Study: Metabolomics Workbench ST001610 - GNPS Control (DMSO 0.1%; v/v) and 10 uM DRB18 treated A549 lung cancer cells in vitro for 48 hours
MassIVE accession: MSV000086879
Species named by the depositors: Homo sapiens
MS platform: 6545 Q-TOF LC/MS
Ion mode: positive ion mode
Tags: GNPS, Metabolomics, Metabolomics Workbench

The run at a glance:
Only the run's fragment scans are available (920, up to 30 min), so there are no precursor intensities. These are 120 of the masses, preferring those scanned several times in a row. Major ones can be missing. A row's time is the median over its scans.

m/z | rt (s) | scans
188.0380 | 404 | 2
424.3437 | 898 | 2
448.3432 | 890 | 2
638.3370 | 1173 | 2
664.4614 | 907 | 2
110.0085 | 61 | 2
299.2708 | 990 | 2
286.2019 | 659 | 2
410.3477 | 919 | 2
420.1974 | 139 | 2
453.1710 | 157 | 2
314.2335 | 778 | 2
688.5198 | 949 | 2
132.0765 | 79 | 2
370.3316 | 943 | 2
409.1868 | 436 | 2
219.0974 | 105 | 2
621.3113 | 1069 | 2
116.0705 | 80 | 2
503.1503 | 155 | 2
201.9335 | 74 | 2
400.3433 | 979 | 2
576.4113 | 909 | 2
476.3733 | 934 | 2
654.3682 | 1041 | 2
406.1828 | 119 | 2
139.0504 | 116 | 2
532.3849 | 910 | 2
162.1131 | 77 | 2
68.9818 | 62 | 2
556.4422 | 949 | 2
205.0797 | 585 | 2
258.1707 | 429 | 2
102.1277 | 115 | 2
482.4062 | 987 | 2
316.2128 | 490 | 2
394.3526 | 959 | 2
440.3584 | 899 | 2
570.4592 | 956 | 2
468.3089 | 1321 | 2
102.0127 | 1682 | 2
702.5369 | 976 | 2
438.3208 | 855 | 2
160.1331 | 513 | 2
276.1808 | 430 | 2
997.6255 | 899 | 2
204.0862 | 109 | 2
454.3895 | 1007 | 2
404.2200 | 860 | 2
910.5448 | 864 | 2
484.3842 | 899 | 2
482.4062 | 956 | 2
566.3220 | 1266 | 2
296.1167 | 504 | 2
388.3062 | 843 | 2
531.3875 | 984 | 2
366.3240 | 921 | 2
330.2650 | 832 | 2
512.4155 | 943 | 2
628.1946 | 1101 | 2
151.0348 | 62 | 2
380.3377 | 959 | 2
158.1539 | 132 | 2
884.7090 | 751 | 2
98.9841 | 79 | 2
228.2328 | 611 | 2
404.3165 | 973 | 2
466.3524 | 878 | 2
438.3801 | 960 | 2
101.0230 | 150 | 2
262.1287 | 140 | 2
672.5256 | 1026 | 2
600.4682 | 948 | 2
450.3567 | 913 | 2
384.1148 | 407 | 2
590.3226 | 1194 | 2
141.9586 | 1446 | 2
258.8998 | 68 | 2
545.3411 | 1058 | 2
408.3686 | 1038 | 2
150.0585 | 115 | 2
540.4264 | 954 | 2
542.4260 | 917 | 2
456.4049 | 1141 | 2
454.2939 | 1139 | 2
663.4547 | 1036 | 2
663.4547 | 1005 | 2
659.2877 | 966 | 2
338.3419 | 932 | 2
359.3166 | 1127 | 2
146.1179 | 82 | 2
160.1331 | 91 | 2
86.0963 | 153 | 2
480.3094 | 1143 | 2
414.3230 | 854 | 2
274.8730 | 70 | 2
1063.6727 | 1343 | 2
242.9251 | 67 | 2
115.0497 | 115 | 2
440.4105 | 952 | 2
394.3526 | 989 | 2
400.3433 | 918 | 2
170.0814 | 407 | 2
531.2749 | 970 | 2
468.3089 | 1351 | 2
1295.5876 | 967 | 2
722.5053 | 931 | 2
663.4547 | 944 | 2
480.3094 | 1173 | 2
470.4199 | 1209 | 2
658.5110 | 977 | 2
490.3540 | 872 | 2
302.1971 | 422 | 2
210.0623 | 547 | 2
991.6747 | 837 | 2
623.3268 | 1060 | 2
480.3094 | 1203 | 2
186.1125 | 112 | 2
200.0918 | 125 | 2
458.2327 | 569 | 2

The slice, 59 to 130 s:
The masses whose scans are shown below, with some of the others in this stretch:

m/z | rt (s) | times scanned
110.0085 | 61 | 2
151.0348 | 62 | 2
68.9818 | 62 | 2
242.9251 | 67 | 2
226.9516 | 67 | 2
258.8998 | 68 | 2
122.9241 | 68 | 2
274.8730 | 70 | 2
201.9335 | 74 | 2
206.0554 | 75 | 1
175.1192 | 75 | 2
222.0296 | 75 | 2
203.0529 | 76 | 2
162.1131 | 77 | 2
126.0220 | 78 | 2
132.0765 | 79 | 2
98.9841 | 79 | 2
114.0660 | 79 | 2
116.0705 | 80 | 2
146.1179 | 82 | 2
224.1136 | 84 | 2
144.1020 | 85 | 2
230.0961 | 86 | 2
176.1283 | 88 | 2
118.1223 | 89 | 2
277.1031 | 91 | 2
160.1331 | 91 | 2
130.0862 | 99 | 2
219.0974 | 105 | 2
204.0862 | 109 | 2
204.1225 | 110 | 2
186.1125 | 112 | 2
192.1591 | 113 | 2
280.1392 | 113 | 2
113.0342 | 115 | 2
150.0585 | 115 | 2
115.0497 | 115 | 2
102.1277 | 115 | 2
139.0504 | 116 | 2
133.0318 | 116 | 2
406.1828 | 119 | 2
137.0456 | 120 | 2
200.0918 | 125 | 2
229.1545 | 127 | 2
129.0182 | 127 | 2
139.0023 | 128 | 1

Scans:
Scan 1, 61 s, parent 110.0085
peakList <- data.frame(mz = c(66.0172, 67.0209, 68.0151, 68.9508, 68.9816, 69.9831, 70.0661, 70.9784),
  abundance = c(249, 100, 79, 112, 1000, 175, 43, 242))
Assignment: Reads as inorganic or metal-containing ion. Estimated probability 0.80.

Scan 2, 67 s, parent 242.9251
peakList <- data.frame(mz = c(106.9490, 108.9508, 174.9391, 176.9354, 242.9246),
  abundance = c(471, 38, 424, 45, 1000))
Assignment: Reads as inorganic or metal-containing ion. A better scan would help confirm this. Estimated probability 0.78.

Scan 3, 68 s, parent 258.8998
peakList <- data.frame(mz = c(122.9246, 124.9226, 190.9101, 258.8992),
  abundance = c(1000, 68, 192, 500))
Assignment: Reads as inorganic or metal-containing ion. Estimated probability 0.80.

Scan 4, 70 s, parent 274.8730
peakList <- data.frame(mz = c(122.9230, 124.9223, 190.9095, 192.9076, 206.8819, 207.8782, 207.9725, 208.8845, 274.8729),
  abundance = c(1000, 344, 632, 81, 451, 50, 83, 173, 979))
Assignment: Reads as inorganic or metal-containing ion. Estimated probability 0.80.

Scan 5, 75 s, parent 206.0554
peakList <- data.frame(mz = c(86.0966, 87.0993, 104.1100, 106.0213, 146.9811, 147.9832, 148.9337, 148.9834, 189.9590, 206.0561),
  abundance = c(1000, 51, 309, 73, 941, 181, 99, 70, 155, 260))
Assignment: The ion is C5H14NNaO4P+. This ion alone may not settle the call. Estimated probability 0.98.
Peak assignments: m/z 206.0561 C5H14NNaO4P+ precursor | m/z 146.9811 C2H5NaO4P+ (loss of C3H9N) | m/z 86.0966 C5H12N+

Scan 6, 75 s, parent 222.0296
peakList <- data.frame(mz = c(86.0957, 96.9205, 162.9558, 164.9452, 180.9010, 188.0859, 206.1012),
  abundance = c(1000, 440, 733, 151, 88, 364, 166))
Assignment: Tentatively Phosphocholine, C[N+](C)(C)CCOP(=O)([O-])O or a related isomer (C5H14NO4P, [M+K]+). Estimated probability 0.53.
Peak assignments: m/z 162.9558 C2H5KO4P+ (loss of C3H9N) | m/z 86.0957 C5H12N+
Structure candidates for C5H14NO4P [M+K]+, most likely first: Phosphocholine, C[N+](C)(C)CCOP(=O)([O-])O 49% | not listed 51%

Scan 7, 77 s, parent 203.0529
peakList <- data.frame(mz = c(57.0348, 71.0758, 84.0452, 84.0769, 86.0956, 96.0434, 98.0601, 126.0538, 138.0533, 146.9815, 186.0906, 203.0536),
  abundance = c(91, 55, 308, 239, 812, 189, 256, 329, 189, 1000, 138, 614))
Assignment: Fragments with one fitting formula: 98.0601 C5H8NO+, 84.0452 C4H6NO+. Commonly read as 84.0452 (glutamate or glutamine fragment), though other structures fit.

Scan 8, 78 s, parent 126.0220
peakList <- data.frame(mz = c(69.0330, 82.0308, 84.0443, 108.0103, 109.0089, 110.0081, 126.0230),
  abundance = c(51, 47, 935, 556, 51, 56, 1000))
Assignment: Likely Taurine, NCCS(=O)(=O)O (C2H7NO3S, [M+H]+).

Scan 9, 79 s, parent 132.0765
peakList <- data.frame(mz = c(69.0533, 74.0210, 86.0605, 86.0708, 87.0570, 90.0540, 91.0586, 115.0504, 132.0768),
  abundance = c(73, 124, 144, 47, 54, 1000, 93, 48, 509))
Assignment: C4H10N3O2+; most likely C4H9N3O2 as [M+H]+. No structure assigned. Estimated probability 0.97. Likely class: Carboxylic acids and derivatives.
Peak assignments: m/z 132.0768 C4H10N3O2+ precursor | m/z 115.0504 C4H7N2O2+ (loss of NH3) | m/z 90.0540 C3H8NO2+ (loss of CH2N2) | m/z 86.0708 C3H8N3+ (loss of CH2O2)
Structure candidates for C4H9N3O2 [M+H]+, most likely first: Creatine, CN(CC(=O)O)C(=N)N 36% | 2-carbamimidamidopropanoic acid, CC(NC(=N)N)C(=O)O 7% | not listed 57%

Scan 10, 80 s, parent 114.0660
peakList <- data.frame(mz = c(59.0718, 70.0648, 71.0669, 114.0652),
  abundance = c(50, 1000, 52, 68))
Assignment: The ion is C4H8N3O+. A better scan would help confirm this.

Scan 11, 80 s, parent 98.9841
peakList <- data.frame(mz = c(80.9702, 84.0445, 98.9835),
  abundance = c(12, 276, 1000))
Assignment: Best ion formula, uncertain: H4O4P+. May be an in-source fragment.

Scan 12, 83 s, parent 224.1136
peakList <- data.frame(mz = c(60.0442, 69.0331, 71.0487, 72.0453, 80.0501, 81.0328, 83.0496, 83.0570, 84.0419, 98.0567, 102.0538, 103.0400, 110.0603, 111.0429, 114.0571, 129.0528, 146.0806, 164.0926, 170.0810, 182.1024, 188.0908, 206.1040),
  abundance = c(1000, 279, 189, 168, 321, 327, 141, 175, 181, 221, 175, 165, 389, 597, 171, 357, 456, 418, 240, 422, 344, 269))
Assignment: C8H18NO6+; most likely C8H17NO6 as [M+H]+. No structure assigned. Estimated probability 0.96. Likely class: Organooxygen compounds.
Peak assignments: m/z 188.0908 C8H14NO4+ (loss of 2 H2O) | m/z 182.1024 C6H16NO5+ (loss of C2H2O) | m/z 170.0810 C8H12NO3+ (loss of 3 H2O) | m/z 146.0806 C6H12NO3+ (loss of C2H6O3) | m/z 110.0603 C6H8NO+ | m/z 83.0496 C5H7O+ | m/z 81.0328 C5H5O+ | m/z 80.0501 C5H6N+ | m/z 71.0487 C4H7O+ | m/z 69.0331 C4H5O+ | m/z 60.0442 C2H6NO+
Structure candidates for C8H17NO6 [M+H]+, most likely first: N-(1,3,4,5,6-pentahydroxyhexan-2-yl)acetamide, CC(=O)NC(CO)C(O)C(O)C(O)CO 45% | N-[(2S,3R,4R,5R)-2,3,4,5,6-pentahydroxyhexyl]acetamide, CC(=O)NCC(O)C(O)C(O)C(O)CO 10% | CC(=O)NC(CO)C(O)C(CO)OCO 4% | not listed 41%

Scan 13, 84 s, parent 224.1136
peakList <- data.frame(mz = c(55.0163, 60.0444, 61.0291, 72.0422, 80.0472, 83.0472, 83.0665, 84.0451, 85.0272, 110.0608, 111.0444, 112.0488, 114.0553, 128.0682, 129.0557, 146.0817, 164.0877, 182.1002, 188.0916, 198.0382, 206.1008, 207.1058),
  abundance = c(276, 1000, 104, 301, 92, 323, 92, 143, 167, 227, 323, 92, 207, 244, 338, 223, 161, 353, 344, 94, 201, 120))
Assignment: Best ion formula, uncertain: C8H18NO6+. This spectrum alone may not be enough to confirm it. Estimated probability 0.75.
Peak assignments: m/z 206.1008 C8H16NO5+ (loss of H2O) | m/z 188.0916 C8H14NO4+ (loss of 2 H2O) | m/z 146.0817 C6H12NO3+ (loss of C2H6O3) | m/z 114.0553 C5H8NO2+ | m/z 111.0444 C6H7O2+ | m/z 110.0608 C6H8NO+ | m/z 84.0451 C4H6NO+ | m/z 61.0291 C2H5O2+ | m/z 60.0444 C2H6NO+
Structure candidates for C8H17NO6 [M+H]+, most likely first: N-(1,3,4,5,6-pentahydroxyhexan-2-yl)acetamide, CC(=O)NC(CO)C(O)C(O)C(O)CO 28% | N-[(2S,3R,4R,5R)-2,3,4,5,6-pentahydroxyhexyl]acetamide, CC(=O)NCC(O)C(O)C(O)C(O)CO 6% | not listed 66%

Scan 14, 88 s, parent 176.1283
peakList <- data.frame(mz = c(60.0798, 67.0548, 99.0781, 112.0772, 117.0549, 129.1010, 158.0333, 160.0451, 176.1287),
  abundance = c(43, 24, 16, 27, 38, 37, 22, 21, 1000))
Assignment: The ion is C8H18NO3+.

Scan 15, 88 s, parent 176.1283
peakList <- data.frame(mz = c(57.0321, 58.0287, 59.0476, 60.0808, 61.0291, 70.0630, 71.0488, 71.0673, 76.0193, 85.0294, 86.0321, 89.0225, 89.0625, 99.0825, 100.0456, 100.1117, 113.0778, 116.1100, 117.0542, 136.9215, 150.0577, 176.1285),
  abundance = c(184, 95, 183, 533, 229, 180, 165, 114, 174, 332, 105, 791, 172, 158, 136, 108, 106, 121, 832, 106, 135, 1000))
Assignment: The ion is C8H18NO3+. A better scan would help confirm this. Estimated probability 0.91.
Peak assignments: m/z 176.1285 C8H18NO3+ precursor | m/z 117.0542 C5H9O3+ (loss of C3H9N) | m/z 100.1117 C6H14N+ (loss of C2H4O3) | m/z 89.0225 C3H5O3+ (loss of C5H13N) | m/z 71.0488 C4H7O+ | m/z 61.0291 C2H5O2+ | m/z 60.0808 C3H10N+ | m/z 58.0287 C2H4NO+

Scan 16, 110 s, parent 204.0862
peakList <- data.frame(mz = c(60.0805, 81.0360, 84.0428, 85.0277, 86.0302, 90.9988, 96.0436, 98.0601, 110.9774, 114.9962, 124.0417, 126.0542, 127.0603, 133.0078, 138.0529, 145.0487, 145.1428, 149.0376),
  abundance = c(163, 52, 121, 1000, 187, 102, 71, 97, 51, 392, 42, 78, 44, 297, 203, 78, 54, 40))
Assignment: The ion is C8H14NO5+. A better scan would help confirm this. Estimated probability 0.97.
Peak assignments: m/z 145.0487 C6H9O4+ (loss of C2H5NO) | m/z 126.0542 C6H8NO2+ (loss of C2H6O3) | m/z 98.0601 C5H8NO+ | m/z 96.0436 C5H6NO+ | m/z 85.0277 C4H5O2+ | m/z 60.0805 C3H10N+

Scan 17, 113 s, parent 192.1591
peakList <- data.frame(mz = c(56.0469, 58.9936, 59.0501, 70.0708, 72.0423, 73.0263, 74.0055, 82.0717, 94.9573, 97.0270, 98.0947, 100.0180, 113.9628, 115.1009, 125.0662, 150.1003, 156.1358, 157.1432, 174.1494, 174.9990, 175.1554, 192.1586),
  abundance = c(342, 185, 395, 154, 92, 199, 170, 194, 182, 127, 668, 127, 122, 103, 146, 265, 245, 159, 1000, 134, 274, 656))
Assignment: Tentatively Triisopropanolamine, CC(O)CN(CC(C)O)CC(C)O (C9H21NO3, [M+H]+).

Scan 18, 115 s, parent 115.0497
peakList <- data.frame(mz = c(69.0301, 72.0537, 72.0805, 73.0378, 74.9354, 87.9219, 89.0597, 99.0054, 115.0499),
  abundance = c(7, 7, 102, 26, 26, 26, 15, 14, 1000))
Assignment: Mass differences fit C2H2O to 73.0378.

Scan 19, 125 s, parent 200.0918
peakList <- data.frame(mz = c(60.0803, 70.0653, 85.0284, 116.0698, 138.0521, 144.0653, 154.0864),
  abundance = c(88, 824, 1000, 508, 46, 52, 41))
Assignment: C9H14NO4+; most likely C9H13NO4 as [M+H]+. No structure assigned. Estimated probability 0.94. Likely class: Carboxylic acids and derivatives.
Peak assignments: m/z 154.0864 C8H12NO2+ (loss of CH2O2) | m/z 144.0653 C6H10NO3+ (loss of C3H4O) | m/z 116.0698 C5H10NO2+ (loss of C4H4O2) | m/z 85.0284 C4H5O2+ | m/z 70.0653 C4H8N+ | m/z 60.0803 C3H10N+
Structure candidates for C9H13NO4 [M+H]+, most likely first: 1-(4-oxobutanoyl)pyrrolidine-2-carboxylic acid, O=CCCC(=O)N1CCCC1C(=O)O 18% | 1-(3-oxobutanoyl)pyrrolidine-2-carboxylic acid, CC(=O)CC(=O)N1CCCC1C(=O)O (in silico) 5% | not listed 77%

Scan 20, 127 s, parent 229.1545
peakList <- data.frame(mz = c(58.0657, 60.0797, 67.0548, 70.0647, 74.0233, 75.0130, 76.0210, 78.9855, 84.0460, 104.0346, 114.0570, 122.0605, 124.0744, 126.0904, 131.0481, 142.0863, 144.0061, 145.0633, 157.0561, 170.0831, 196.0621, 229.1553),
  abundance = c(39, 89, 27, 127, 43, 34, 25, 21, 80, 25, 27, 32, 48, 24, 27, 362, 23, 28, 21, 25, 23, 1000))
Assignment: C11H21N2O3+; most likely C11H20N2O3 as [M+H]+. No structure assigned. A better scan would help confirm this. Estimated probability 0.74.
Peak assignments: m/z 229.1553 C11H21N2O3+ precursor | m/z 142.0863 C7H12NO2+ (loss of C4H9NO) | m/z 126.0904 C7H12NO+ | m/z 122.0605 C7H8NO+ | m/z 104.0346 C3H6NO3+ | m/z 74.0233 C2H4NO2+ | m/z 70.0647 C4H8N+ | m/z 67.0548 C5H7+ | m/z 60.0797 C3H10N+ | m/z 58.0657 C3H8N+

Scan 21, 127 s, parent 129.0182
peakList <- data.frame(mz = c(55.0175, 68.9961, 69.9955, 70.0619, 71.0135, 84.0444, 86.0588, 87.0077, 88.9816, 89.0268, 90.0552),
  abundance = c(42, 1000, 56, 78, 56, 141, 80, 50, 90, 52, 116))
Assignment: Best ion formula, uncertain: C5H5O4+. Estimated probability 0.69.
Peak assignments: m/z 87.0077 C3H3O3+ (loss of C2H2O) | m/z 71.0135 C3H3O2+ (loss of C2H2O2) | m/z 68.9961 C3HO2+ (loss of C2H4O2) | m/z 55.0175 C3H3O+ (loss of C2H2O3)

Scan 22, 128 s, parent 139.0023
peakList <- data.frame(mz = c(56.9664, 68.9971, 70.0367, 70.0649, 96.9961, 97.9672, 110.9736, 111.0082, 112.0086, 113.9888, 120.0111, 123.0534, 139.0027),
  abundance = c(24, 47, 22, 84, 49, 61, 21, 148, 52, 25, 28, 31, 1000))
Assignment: Fragments with one fitting formula: 111.0082 C5H3O3+.

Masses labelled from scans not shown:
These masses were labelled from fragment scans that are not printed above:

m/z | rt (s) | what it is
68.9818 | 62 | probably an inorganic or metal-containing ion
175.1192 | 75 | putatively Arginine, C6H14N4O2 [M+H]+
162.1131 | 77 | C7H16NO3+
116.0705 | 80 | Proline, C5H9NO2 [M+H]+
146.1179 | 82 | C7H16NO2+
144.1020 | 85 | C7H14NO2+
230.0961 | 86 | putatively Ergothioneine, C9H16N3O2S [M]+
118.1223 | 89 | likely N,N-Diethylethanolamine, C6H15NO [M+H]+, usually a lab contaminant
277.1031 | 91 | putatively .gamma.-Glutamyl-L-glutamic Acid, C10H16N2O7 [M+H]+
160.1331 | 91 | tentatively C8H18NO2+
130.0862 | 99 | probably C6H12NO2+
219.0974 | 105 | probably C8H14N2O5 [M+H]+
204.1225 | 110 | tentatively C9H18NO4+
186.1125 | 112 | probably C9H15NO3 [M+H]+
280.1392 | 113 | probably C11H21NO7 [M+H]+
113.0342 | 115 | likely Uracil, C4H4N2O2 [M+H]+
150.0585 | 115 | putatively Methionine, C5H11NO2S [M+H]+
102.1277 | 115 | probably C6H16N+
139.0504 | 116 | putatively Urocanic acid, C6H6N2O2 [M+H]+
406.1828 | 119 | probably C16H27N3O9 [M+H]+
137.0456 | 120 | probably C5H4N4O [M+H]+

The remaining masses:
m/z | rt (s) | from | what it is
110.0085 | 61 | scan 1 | probably an inorganic or metal-containing ion
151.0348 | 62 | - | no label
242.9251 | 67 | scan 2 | probably an inorganic or metal-containing ion
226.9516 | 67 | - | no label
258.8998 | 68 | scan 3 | probably an inorganic or metal-containing ion
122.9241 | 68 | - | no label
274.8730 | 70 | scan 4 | probably an inorganic or metal-containing ion
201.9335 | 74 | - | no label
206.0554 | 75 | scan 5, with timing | probably [M+Na]+ of the molecule that gives 222.0296 (tentatively Phosphocholine or an isomer)
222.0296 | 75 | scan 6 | tentatively Phosphocholine or an isomer, C5H14NO4P [M+K]+
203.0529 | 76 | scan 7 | no label
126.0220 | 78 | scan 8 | likely Taurine, C2H7NO3S [M+H]+
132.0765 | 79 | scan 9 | probably C4H9N3O2 [M+H]+
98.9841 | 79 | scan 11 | tentatively H4O4P+
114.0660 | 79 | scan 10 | probably C4H8N3O+
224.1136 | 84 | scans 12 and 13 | probably C8H17NO6 [M+H]+
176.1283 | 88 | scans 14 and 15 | probably C8H18NO3+
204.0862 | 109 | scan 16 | probably C8H14NO5+
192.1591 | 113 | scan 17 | tentatively Triisopropanolamine, C9H21NO3 [M+H]+, usually a lab contaminant
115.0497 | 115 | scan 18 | no label
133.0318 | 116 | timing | probably [M+H-NH3]+ of the molecule that gives 150.0585 (putatively Methionine)
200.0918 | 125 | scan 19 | probably C9H13NO4 [M+H]+
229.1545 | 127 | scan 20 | probably C11H20N2O3 [M+H]+
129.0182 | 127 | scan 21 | tentatively C5H5O4+
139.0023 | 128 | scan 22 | no label

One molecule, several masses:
- At 75 s, 2 masses probably come from one molecule, tentatively Phosphocholine or an isomer (C5H14NO4P): 222.0296 [M+K]+ and 206.0554 [M+Na]+.
- At 115 s, 2 masses probably come from one molecule, putatively Methionine (C5H11NO2S): 150.0585 [M+H]+ and 133.0318 [M+H-NH3]+.